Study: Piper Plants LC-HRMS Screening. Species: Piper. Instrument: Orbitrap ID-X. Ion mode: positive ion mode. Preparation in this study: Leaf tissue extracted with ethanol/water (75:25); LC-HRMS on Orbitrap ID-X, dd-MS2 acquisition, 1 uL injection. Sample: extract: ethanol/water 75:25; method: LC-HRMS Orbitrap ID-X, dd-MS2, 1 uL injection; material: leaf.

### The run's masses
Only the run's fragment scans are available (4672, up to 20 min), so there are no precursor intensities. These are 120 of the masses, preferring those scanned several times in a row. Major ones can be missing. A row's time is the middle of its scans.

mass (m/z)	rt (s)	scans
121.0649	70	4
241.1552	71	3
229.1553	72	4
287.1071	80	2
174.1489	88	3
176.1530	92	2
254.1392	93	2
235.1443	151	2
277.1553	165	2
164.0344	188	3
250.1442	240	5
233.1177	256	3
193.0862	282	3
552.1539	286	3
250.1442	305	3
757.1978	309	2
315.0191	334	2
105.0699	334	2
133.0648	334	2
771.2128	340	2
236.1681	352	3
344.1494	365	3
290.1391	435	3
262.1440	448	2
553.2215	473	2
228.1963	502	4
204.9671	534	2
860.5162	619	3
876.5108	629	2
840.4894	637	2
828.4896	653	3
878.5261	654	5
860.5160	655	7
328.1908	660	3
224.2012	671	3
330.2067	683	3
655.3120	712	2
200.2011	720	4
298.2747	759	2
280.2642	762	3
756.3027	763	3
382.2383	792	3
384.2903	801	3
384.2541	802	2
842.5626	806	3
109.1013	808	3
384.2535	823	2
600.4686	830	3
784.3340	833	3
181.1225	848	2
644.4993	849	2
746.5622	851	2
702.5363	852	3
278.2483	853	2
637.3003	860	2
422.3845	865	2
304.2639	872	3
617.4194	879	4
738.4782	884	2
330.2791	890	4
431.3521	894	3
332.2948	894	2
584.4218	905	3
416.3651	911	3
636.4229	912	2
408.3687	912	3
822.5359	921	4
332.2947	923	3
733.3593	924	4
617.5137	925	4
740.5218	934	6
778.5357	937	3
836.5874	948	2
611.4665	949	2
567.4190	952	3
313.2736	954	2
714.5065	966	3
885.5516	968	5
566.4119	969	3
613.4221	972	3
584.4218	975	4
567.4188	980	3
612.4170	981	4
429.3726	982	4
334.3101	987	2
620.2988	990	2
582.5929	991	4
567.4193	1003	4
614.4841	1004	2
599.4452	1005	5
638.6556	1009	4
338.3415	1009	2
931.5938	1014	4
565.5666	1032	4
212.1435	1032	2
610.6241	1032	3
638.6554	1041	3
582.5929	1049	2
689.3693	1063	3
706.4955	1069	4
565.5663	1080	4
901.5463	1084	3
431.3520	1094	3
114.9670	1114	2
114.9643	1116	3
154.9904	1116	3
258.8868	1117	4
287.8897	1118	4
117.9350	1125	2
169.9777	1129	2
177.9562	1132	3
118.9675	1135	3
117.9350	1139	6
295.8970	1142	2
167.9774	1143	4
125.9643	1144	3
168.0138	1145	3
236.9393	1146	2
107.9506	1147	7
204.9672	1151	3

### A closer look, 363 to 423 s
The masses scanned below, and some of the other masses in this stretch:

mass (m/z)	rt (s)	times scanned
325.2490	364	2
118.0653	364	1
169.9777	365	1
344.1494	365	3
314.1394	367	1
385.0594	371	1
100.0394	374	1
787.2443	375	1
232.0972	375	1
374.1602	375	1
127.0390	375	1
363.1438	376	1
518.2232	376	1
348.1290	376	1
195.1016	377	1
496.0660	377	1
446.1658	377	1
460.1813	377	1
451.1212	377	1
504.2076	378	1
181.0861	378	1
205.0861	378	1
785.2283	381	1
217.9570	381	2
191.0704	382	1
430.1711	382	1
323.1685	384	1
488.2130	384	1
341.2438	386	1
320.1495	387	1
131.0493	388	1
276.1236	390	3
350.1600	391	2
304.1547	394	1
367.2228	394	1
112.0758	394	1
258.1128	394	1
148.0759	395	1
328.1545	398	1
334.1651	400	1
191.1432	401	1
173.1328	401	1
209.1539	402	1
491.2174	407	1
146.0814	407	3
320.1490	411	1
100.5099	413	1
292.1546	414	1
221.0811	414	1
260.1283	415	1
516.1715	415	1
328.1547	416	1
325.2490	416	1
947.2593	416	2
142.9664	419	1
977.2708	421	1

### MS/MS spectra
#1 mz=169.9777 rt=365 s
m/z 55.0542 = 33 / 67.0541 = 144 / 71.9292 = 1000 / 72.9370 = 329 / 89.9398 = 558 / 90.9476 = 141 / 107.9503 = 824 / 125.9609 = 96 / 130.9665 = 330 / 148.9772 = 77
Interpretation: Reads as inorganic or metal-containing ion.

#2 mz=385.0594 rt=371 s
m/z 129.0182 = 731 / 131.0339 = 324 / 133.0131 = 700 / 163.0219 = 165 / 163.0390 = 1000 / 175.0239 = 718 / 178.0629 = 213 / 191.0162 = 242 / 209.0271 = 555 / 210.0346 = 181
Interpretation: Formula C16H16O9S ([M+H]+), rings plus double bonds: 9. No structure assigned.
Fragment ions: 129.0182 C5H5O4+; 131.0339 C5H7O4+; 133.0131 C4H5O5+; 163.0219 C9H7OS+; 163.0390 C9H7O3+; 175.0239 C6H7O6+; 178.0629 C10H10O3+•; 191.0162 C10H7O2S+; 209.0271 C10H9O3S+; 210.0346 C10H10O3S+•

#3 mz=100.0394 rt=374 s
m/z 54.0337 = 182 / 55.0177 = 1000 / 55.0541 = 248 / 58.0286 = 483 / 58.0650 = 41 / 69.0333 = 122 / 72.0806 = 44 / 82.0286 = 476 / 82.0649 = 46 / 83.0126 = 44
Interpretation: The ion is C4H6NO2+. Possibly formed in the source.
Fragment ions: 54.0337 C3H4N+ (loss of CH2O2); 55.0177 C3H3O+ (loss of CH3NO); 58.0286 C2H4NO+ (loss of C2H2O); 82.0286 C4H4NO+ (loss of H2O); 83.0126 C4H3O2+ (loss of NH3)

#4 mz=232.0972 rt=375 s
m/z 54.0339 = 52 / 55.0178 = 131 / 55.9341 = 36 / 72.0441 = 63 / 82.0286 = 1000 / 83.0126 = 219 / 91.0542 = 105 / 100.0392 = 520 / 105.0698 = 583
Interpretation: [M+H]+ of C13H13NO3, probably 2-hydroxy-1-(3-phenylpropanoyl)-2H-pyrrol-5-one, O=C1C=CC(O)N1C(=O)CCc1ccccc1. Class: Benzene and substituted derivatives.
Candidates for C13H13NO3 [M+H]+, with the chance of each: 2-hydroxy-1-(3-phenylpropanoyl)-2H-pyrrol-5-one, O=C1C=CC(O)N1C(=O)CCc1ccccc1: 0.72; none of these: 0.28
Fragment ions: 54.0339 C3H4N+; 55.0178 C3H3O+; 72.0441 C3H6NO+; 82.0286 C4H4NO+; 83.0126 C4H3O2+; 91.0542 C7H7+ benzyl/tropylium; 100.0392 C4H6NO2+; 105.0698 C8H9+

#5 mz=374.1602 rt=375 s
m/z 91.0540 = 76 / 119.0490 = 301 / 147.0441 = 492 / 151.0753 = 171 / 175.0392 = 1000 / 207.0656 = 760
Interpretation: The ion is C20H24NO6+.
Fragment ions: 91.0540 C7H7+; 119.0490 C8H7O+; 147.0441 C9H7O2+; 151.0753 C9H11O2+; 175.0392 C10H7O3+; 207.0656 C11H11O4+

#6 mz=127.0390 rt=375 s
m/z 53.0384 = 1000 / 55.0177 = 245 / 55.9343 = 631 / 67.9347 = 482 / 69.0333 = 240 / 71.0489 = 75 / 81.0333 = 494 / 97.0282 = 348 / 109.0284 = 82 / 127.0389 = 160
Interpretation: The ion is C6H7O3+.
Fragment ions: 53.0384 C4H5+ (loss of C2H2O3); 55.0177 C3H3O+ (loss of C3H4O2); 69.0333 C4H5O+ (loss of C2H2O2); 71.0489 C4H7O+ (loss of C2O2); 81.0333 C5H5O+ (loss of CH2O2); 97.0282 C5H5O2+ (loss of CH2O); 109.0284 C6H5O2+ (loss of H2O); 127.0389 C6H7O3+ (precursor)

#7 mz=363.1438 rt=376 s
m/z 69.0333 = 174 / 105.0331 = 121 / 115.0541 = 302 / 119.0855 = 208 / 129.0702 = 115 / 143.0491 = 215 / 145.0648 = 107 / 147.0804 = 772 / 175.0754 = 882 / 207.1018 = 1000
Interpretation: Tentative composition C19H23O7+.
Fragment ions: 69.0333 C4H5O+; 105.0331 C7H5O+; 115.0541 C9H7+; 119.0855 C9H11+; 129.0702 C10H9+; 143.0491 C10H7O+; 145.0648 C10H9O+; 147.0804 C10H11O+; 175.0754 C11H11O2+; 207.1018 C12H15O3+

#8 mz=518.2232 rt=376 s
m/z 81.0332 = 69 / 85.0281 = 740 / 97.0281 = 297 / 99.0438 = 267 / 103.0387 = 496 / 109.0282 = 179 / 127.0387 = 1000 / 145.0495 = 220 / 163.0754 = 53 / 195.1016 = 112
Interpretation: Ion C23H36NO12+, likely [M+NH4]+ of C23H32O12; structure open. Class: Saccharolipids.
Candidates for C23H32O12 [M+NH4]+, with the chance of each: C=CCc1cc(OC)c(OC2OC(COC(=O)CC(C)(O)CC(=O)O)C(O)C(O)C2O)c(OC)c1 (in silico): 0.22; none of these: 0.78
Fragment ions: 81.0332 C5H5O+; 85.0281 C4H5O2+; 97.0281 C5H5O2+; 99.0438 C5H7O2+; 103.0387 C4H7O3+; 109.0282 C6H5O2+; 127.0387 C6H7O3+; 145.0495 C6H9O4+; 163.0754 C10H11O2+; 195.1016 C11H15O3+

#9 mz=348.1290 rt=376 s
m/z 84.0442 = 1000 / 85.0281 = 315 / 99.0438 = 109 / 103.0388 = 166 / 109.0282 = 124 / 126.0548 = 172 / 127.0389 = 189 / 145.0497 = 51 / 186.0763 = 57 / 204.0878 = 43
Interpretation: The ion is C14H22NO9+. Class: Organooxygen compounds.
Fragment ions: 84.0442 C4H6NO+; 85.0281 C4H5O2+; 99.0438 C5H7O2+; 103.0388 C4H7O3+; 109.0282 C6H5O2+; 126.0548 C6H8NO2+; 127.0389 C6H7O3+; 145.0497 C6H9O4+; 186.0763 C8H12NO4+

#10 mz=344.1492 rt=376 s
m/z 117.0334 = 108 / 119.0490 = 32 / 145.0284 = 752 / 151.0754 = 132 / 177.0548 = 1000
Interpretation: n-feruloyl-3-methoxytyramine, C19H21NO5, [M+H]+, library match (level 2). SMILES COc1cc(C=CC(O)=NCCc2ccc(O)c(OC)c2)ccc1O. Class: Cinnamic acids and derivatives.
Fragment ions: 117.0334 C8H5O+; 119.0490 C8H7O+; 145.0284 C9H5O2+; 151.0754 C9H11O2+; 177.0548 C10H9O3+

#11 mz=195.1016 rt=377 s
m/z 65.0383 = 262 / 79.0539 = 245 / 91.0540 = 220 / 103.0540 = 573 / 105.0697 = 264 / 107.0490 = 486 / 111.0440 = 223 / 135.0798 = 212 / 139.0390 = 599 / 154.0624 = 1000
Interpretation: The ion is C11H15O3+.
Fragment ions: 65.0383 C5H5+; 79.0539 C6H7+; 91.0540 C7H7+; 103.0540 C8H7+ (loss of C3H8O3); 105.0697 C8H9+ (loss of C3H6O3); 107.0490 C7H7O+ (loss of C4H8O2); 111.0440 C6H7O2+ (loss of C5H8O); 135.0798 C9H11O+ (loss of C2H4O2); 139.0390 C7H7O3+ (loss of C4H8); 154.0624 C8H10O3+•

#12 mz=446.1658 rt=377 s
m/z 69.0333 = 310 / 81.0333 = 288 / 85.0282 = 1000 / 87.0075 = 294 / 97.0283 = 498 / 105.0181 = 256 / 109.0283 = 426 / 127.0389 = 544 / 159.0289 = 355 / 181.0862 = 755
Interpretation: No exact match. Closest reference: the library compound, Cc1cc(OC2OC(COC(=O)CC(=O)O)C(O)C(O)C2O)c(C(C)C)cc1O ([M+NH4]+ 432.1864), shifted by +13.9793 (+O -H2). Likely C19H24O11, observed as [M+NH4]+. Likely change: CH2 oxidized to a carbonyl. The formula is firmer than the structure.
Fragment ions: 69.0333 C4H5O+; 81.0333 C5H5O+; 85.0282 C4H5O2+; 87.0075 C3H3O3+; 97.0283 C5H5O2+; 105.0181 C3H5O4+; 109.0283 C6H5O2+; 127.0389 C6H7O3+; 159.0289 C6H7O5+

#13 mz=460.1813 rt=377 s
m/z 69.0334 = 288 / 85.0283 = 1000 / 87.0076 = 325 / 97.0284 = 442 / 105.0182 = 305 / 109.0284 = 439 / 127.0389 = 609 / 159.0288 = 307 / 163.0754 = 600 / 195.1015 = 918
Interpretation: Ion C20H30NO11+, likely [M+NH4]+ of C20H26O11; structure open.
Candidates for C20H26O11 [M+NH4]+, with the chance of each: C=CCc1cc(OC)c(OC2OC(COC(=O)CC(=O)O)C(O)C(O)C2O)c(OC)c1 (in silico): 0.11; none of these: 0.89
Fragment ions: 69.0334 C4H5O+; 85.0283 C4H5O2+; 87.0076 C3H3O3+; 97.0284 C5H5O2+; 105.0182 C3H5O4+; 109.0284 C6H5O2+; 127.0389 C6H7O3+; 159.0288 C6H7O5+; 163.0754 C10H11O2+; 195.1015 C11H15O3+

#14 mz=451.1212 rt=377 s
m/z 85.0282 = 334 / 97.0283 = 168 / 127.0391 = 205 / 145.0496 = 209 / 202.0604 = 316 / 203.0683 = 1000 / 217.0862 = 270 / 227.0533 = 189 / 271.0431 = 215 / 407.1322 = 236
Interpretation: Comes out with scan 12, and together they fit one molecule, C19H24O11, as [M+NH4]+ there and [M+Na]+ here. The ion is then C19H24NaO11+.
Fragment ions: 85.0282 C4H5O2+; 97.0283 C5H5O2+; 127.0391 C6H7O3+; 145.0496 C6H9O4+; 202.0604 C10H11NaO3+•; 203.0683 C10H12NaO3+; 217.0862 C13H13O3+; 227.0533 C8H12NaO6+; 271.0431 C9H12NaO8+; 407.1322 C18H24NaO9+ (loss of CO2)

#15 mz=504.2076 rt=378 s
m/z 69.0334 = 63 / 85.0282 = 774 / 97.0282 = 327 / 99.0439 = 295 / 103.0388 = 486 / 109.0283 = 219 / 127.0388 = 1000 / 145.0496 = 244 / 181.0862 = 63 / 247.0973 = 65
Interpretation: Ion C22H34NO12+, likely [M+NH4]+ of C22H30O12; structure open. Class: Saccharolipids.
Fragment ions: 69.0334 C4H5O+; 85.0282 C4H5O2+; 97.0282 C5H5O2+; 99.0439 C5H7O2+; 103.0388 C4H7O3+; 109.0283 C6H5O2+; 127.0388 C6H7O3+; 145.0496 C6H9O4+; 181.0862 C10H13O3+

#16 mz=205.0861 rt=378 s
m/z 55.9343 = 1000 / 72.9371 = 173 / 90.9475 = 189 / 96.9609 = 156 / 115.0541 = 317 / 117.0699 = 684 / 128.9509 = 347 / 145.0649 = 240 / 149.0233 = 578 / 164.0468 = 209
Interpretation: Tentative composition C12H13O3+. This spectrum alone may not be enough to confirm it.
Fragment ions: 115.0541 C9H7+ (loss of C3H6O3); 117.0699 C9H9+ (loss of C3H4O3); 145.0649 C10H9O+ (loss of C2H4O2); 149.0233 C8H5O3+ (loss of C4H8); 164.0468 C9H8O3+•

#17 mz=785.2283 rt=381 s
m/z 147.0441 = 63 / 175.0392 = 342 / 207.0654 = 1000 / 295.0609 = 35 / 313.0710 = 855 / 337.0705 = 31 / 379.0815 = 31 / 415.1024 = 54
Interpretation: The ion is C38H41O18+. Class: Flavonoids.
Fragment ions: 147.0441 C9H7O2+; 175.0392 C10H7O3+; 207.0654 C11H11O4+; 313.0710 C17H13O6+; 415.1024 C21H19O9+

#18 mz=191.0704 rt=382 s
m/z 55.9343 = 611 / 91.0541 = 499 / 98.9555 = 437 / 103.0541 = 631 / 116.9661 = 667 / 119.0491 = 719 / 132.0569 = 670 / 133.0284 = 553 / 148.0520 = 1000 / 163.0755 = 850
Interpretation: The ion is C11H11O3+. Class: Cinnamic acids and derivatives.
Fragment ions: 91.0541 C7H7+; 103.0541 C8H7+ (loss of C3H4O3); 119.0491 C8H7O+ (loss of C3H4O2); 132.0569 C9H8O+•; 133.0284 C8H5O2+ (loss of C3H6O); 148.0520 C9H8O2+•; 163.0755 C10H11O2+ (loss of CO)

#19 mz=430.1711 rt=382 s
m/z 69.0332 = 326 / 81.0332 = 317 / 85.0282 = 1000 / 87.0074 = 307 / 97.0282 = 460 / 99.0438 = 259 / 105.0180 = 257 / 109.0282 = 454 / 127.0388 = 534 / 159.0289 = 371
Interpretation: Ion C19H28NO10+, likely [M+NH4]+ of C19H24O10; structure open.
Candidates for C19H24O10 [M+NH4]+, with the chance of each: C=CCc1ccc(OC2OC(COC(=O)CC(=O)O)C(O)C(O)C2O)c(OC)c1: 0.26; none of these: 0.74
Fragment ions: 69.0332 C4H5O+; 81.0332 C5H5O+; 85.0282 C4H5O2+; 87.0074 C3H3O3+; 97.0282 C5H5O2+; 99.0438 C5H7O2+; 105.0180 C3H5O4+; 109.0282 C6H5O2+; 127.0388 C6H7O3+; 159.0289 C6H7O5+

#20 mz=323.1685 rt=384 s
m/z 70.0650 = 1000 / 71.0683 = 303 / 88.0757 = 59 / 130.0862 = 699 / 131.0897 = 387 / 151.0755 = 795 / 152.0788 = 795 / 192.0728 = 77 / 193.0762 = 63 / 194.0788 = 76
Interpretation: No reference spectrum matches. Formula: undetermined. Low-mass fragments fit 151.0755 C9H11O2+, 130.0862 C6H12NO2+, 88.0757 C4H10NO+, 70.0650 C4H8N+. Often a marker: 70.0650 (proline immonium); isomers are possible.

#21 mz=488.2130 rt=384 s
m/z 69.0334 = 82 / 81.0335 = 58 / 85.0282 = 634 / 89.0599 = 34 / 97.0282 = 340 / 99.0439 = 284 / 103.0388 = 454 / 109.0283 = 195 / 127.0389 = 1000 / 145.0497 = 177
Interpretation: Ion C22H34NO11+, likely [M+NH4]+ of C22H30O11; structure open. Class: Saccharolipids.
Candidates for C22H30O11 [M+NH4]+, with the chance of each: C=CCc1ccc(OC2OC(COC(=O)CC(C)(O)CC(=O)O)C(O)C(O)C2O)c(OC)c1 (in silico): 0.15; none of these: 0.85
Fragment ions: 69.0334 C4H5O+; 81.0335 C5H5O+; 85.0282 C4H5O2+; 97.0282 C5H5O2+; 99.0439 C5H7O2+; 103.0388 C4H7O3+; 109.0283 C6H5O2+; 127.0389 C6H7O3+; 145.0497 C6H9O4+

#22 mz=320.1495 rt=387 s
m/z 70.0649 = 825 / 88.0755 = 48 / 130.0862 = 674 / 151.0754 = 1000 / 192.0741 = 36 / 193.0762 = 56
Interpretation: Tentative composition C17H22NO5+.
Fragment ions: 70.0649 C4H8N+; 88.0755 C4H10NO+; 130.0862 C6H12NO2+; 151.0754 C9H11O2+

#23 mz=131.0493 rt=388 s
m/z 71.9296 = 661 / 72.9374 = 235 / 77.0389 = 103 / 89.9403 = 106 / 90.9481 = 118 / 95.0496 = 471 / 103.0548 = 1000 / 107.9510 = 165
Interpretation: The ion is C9H7O+.

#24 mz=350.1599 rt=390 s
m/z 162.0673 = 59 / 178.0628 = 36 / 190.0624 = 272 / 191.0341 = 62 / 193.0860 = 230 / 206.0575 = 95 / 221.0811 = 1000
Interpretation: The ion is C18H24NO6+.
Fragment ions: 190.0624 C11H10O3+•; 191.0341 C10H7O4+; 193.0860 C11H13O3+; 221.0811 C12H13O4+

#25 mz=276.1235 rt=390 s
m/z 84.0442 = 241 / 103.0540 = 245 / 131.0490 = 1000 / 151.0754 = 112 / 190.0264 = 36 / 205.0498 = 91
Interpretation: Ion C15H18NO4+, likely [M+H]+ of C15H17NO4; structure open.
Fragment ions: 84.0442 C4H6NO+; 103.0540 C8H7+; 131.0490 C9H7O+; 151.0754 C9H11O2+; 205.0498 C11H9O4+ (loss of C4H9N)

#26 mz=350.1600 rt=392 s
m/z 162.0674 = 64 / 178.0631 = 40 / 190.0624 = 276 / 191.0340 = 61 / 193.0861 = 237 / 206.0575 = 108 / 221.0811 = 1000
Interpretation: The ion is C18H24NO6+.
Fragment ions: 190.0624 C11H10O3+•; 191.0340 C10H7O4+; 193.0861 C11H13O3+; 206.0575 C11H10O4+•; 221.0811 C12H13O4+

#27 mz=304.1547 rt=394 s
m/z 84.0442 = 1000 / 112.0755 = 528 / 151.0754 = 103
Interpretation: The ion is C17H22NO4+.
Fragment ions: 84.0442 C4H6NO+; 112.0755 C6H10NO+; 151.0754 C9H11O2+

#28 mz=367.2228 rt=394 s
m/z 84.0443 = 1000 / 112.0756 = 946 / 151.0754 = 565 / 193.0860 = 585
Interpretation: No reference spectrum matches. Tentative formulas, best first: C19H31N2O5+, score 0.88. Top candidate: [M+H]+ of C19H30N2O5. Assuming C19H31N2O5+: assigned ions: 193.0860 C11H13O3+, 151.0754 C9H11O2+, 112.0756 C6H10NO+, 84.0443 C4H6NO+.

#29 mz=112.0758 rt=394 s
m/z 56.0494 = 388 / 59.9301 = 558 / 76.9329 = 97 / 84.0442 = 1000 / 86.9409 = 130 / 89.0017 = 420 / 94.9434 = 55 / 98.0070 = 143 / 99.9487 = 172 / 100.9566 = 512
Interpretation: The ion is C6H10NO+. Some main peaks are unassigned, so the spectrum may be mixed.

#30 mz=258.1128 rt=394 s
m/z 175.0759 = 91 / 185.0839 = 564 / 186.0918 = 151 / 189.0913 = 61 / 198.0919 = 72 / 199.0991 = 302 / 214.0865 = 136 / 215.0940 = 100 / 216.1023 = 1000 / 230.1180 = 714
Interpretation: The ion is C15H16NO3+.
Fragment ions: 175.0759 C11H11O2+ (loss of C4H5NO); 185.0839 C12H11NO+•; 186.0918 C12H12NO+ (loss of C3H4O2); 189.0913 C12H13O2+ (loss of C3H3NO); 198.0919 C13H12NO+ (loss of C2H4O2); 199.0991 C13H13NO+•; 214.0865 C13H12NO2+ (loss of C2H4O); 215.0940 C13H13NO2+•; 216.1023 C13H14NO2+ (loss of C2H2O); 230.1180 C14H16NO2+ (loss of CO)

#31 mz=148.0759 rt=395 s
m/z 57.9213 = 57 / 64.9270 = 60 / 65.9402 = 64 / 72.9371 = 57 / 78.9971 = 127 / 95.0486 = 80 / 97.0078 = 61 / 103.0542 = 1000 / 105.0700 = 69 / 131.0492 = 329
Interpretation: The ion is C9H10NO+. Class: Cinnamic acids and derivatives.
Fragment ions: 95.0486 C6H7O+ (loss of C3H3N); 103.0542 C8H7+ (loss of CH3NO); 105.0700 C8H9+ (loss of HNCO); 131.0492 C9H7O+ (loss of NH3)

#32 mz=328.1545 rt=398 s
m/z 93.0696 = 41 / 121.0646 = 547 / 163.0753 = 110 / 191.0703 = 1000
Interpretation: The ion is C19H22NO4+.
Fragment ions: 93.0696 C7H9+; 121.0646 C8H9O+; 163.0753 C10H11O2+; 191.0703 C11H11O3+

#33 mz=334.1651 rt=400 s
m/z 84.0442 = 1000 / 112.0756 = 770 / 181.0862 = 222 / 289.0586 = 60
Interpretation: Tentative composition C18H24NO5+.
Fragment ions: 84.0442 C4H6NO+; 112.0756 C6H10NO+; 181.0862 C10H13O3+

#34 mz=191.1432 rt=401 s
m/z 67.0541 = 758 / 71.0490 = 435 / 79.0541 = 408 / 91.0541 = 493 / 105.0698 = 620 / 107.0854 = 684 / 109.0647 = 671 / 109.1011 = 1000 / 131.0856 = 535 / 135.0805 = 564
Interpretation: The ion is C13H19O+.
Candidates for C13H18O [M+H]+, with the chance of each: 4-(2,6,6-trimethylcyclohex-2-en-1-ylidene)but-3-en-2-one, CC(=O)C=C=C1C(C)=CCCC1(C)C: 0.23; 4-(6,6-dimethyl-2-bicyclo[3.1.1]hept-2-enyl)but-3-en-2-one, CC(=O)C=CC1=CCC2CC1C2(C)C: 0.15; none of these: 0.62
Fragment ions: 67.0541 C5H7+; 71.0490 C4H7O+; 79.0541 C6H7+; 91.0541 C7H7+; 105.0698 C8H9+ (loss of C5H10O); 107.0854 C8H11+ (loss of C5H8O); 109.0647 C7H9O+ (loss of C6H10); 109.1011 C8H13+ (loss of C5H6O); 131.0856 C10H11+ (loss of C3H8O); 135.0805 C9H11O+ (loss of C4H8)

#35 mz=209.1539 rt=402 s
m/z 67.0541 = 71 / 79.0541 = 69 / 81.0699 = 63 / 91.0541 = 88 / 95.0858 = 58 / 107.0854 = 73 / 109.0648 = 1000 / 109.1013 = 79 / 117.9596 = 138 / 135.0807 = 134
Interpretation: Ion C13H21O2+, likely [M+H]+ of C13H20O2; structure open.
Fragment ions: 67.0541 C5H7+; 79.0541 C6H7+; 81.0699 C6H9+; 91.0541 C7H7+; 95.0858 C7H11+; 107.0854 C8H11+; 109.0648 C7H9O+; 109.1013 C8H13+; 135.0807 C9H11O+ (loss of C4H10O)

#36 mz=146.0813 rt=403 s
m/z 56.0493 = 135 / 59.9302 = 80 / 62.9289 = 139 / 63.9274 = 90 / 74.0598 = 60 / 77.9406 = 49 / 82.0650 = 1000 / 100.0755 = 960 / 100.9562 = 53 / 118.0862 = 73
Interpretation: Ion C6H12NO3+, likely [M+H]+ of C6H11NO3; structure open. Class: Carboxylic acids and derivatives.
Candidates for C6H11NO3 [M+H]+, with the chance of each: CN1CC(O)CC1C(=O)O: 0.37; O=C(O)C1CCC(O)CN1: 0.07; (4-hydroxy-1-methylpyrrolidin-2-yl) formate, CN1CC(O)CC1OC=O: 0.04; none of these: 0.52
Fragment ions: 56.0493 C3H6N+ (loss of C3H6O3); 74.0598 C3H8NO+ (loss of C3H4O2); 82.0650 C5H8N+ (loss of CH2O2 + H2O); 100.0755 C5H10NO+ (loss of CH2O2); 118.0862 C5H12NO2+ (loss of CO)

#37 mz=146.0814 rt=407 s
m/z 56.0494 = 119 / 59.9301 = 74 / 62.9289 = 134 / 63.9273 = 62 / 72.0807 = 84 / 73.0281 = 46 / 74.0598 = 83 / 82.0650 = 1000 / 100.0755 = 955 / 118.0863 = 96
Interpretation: Ion C6H12NO3+, likely [M+H]+ of C6H11NO3; structure open. Class: Carboxylic acids and derivatives.
Candidates for C6H11NO3 [M+H]+, with the chance of each: CN1CC(O)CC1C(=O)O: 0.37; O=C(O)C1CCC(O)CN1: 0.07; (4-hydroxy-1-methylpyrrolidin-2-yl) formate, CN1CC(O)CC1OC=O: 0.04; none of these: 0.52
Fragment ions: 56.0494 C3H6N+ (loss of C3H6O3); 72.0807 C4H10N+ (loss of C2H2O3); 73.0281 C3H5O2+ (loss of C3H7NO); 74.0598 C3H8NO+ (loss of C3H4O2); 82.0650 C5H8N+ (loss of CH2O2 + H2O); 100.0755 C5H10NO+ (loss of CH2O2); 118.0863 C5H12NO2+ (loss of CO)

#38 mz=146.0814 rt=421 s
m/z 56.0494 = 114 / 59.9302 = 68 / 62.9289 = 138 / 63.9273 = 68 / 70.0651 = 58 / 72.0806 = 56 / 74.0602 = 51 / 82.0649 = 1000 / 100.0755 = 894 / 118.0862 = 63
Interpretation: Ion C6H12NO3+, likely [M+H]+ of C6H11NO3; structure open. Class: Carboxylic acids and derivatives.
Candidates for C6H11NO3 [M+H]+, with the chance of each: CN1CC(O)CC1C(=O)O: 0.37; O=C(O)C1CCC(O)CN1: 0.07; (4-hydroxy-1-methylpyrrolidin-2-yl) formate, CN1CC(O)CC1OC=O: 0.04; none of these: 0.52
Fragment ions: 56.0494 C3H6N+ (loss of C3H6O3); 70.0651 C4H8N+ (loss of C2H4O3); 72.0806 C4H10N+ (loss of C2H2O3); 74.0602 C3H8NO+ (loss of C3H4O2); 82.0649 C5H8N+ (loss of CH2O2 + H2O); 100.0755 C5H10NO+ (loss of CH2O2); 118.0862 C5H12NO2+ (loss of CO)

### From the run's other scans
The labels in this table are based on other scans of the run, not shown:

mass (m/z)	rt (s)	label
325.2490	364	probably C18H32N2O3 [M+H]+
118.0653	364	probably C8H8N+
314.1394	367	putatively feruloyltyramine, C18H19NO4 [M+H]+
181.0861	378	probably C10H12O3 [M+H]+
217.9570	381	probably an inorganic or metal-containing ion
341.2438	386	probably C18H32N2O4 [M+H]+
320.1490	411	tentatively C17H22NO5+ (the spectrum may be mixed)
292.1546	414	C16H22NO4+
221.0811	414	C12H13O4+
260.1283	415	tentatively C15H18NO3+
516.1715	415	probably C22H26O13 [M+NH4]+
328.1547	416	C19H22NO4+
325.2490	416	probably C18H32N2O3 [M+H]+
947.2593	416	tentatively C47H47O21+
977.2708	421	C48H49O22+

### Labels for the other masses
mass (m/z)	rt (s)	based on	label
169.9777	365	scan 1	probably an inorganic or metal-containing ion
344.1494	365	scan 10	putatively n-feruloyl-3-methoxytyramine, C19H21NO5 [M+H]+
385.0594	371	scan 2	probably C16H16O9S [M+H]+
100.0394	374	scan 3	C4H6NO2+
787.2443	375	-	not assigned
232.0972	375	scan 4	likely 2-hydroxy-1-(3-phenylpropanoyl)-2H-pyrrol-5-one, C13H13NO3 [M+H]+
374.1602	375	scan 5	C20H24NO6+
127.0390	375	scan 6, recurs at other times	C6H7O3+ (perhaps background, or a peak's tail)
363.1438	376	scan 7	tentatively C19H23O7+
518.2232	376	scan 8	probably C23H32O12 [M+NH4]+
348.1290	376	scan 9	C14H22NO9+
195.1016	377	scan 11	C11H15O3+
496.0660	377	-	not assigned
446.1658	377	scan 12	probably C19H24O11 [M+NH4]+
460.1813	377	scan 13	probably C20H26O11 [M+NH4]+
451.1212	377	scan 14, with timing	probably [M+Na]+ of the molecule that gives 446.1658 (C19H24O11)
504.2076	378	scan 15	probably C22H30O12 [M+NH4]+
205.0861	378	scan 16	tentatively C12H13O3+
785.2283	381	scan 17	C38H41O18+
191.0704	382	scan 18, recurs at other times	C11H11O3+ (perhaps background, or a peak's tail)
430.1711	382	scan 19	probably C19H24O10 [M+NH4]+
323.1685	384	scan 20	not assigned
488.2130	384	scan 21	probably C22H30O11 [M+NH4]+
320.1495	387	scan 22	tentatively C17H22NO5+
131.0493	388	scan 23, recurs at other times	probably C9H7O+ (perhaps background, or a peak's tail)
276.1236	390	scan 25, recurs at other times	probably C15H17NO4 [M+H]+ (perhaps background, or a peak's tail)
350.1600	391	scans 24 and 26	C18H24NO6+
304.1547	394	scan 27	C17H22NO4+
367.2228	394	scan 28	not assigned
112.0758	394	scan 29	probably C6H10NO+ (the spectrum may be mixed)
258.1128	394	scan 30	C15H16NO3+
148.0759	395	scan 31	C9H10NO+
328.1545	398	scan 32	C19H22NO4+
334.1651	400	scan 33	tentatively C18H24NO5+
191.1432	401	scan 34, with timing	probably [M+H-H2O]+ of the molecule that gives 209.1539 (C13H20O2)
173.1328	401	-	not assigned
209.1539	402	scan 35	probably C13H20O2 [M+H]+
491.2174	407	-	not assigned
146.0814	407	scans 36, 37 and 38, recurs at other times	probably C6H11NO3 [M+H]+ (perhaps background, or a peak's tail)
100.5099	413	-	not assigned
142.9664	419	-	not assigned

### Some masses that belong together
- At 377 s, 2 masses probably come from one molecule, C19H24O11: 446.1658 [M+NH4]+ and 451.1212 [M+Na]+.
- At 402 s, 2 masses probably come from one molecule, C13H20O2: 209.1539 [M+H]+ and 191.1432 [M+H-H2O]+.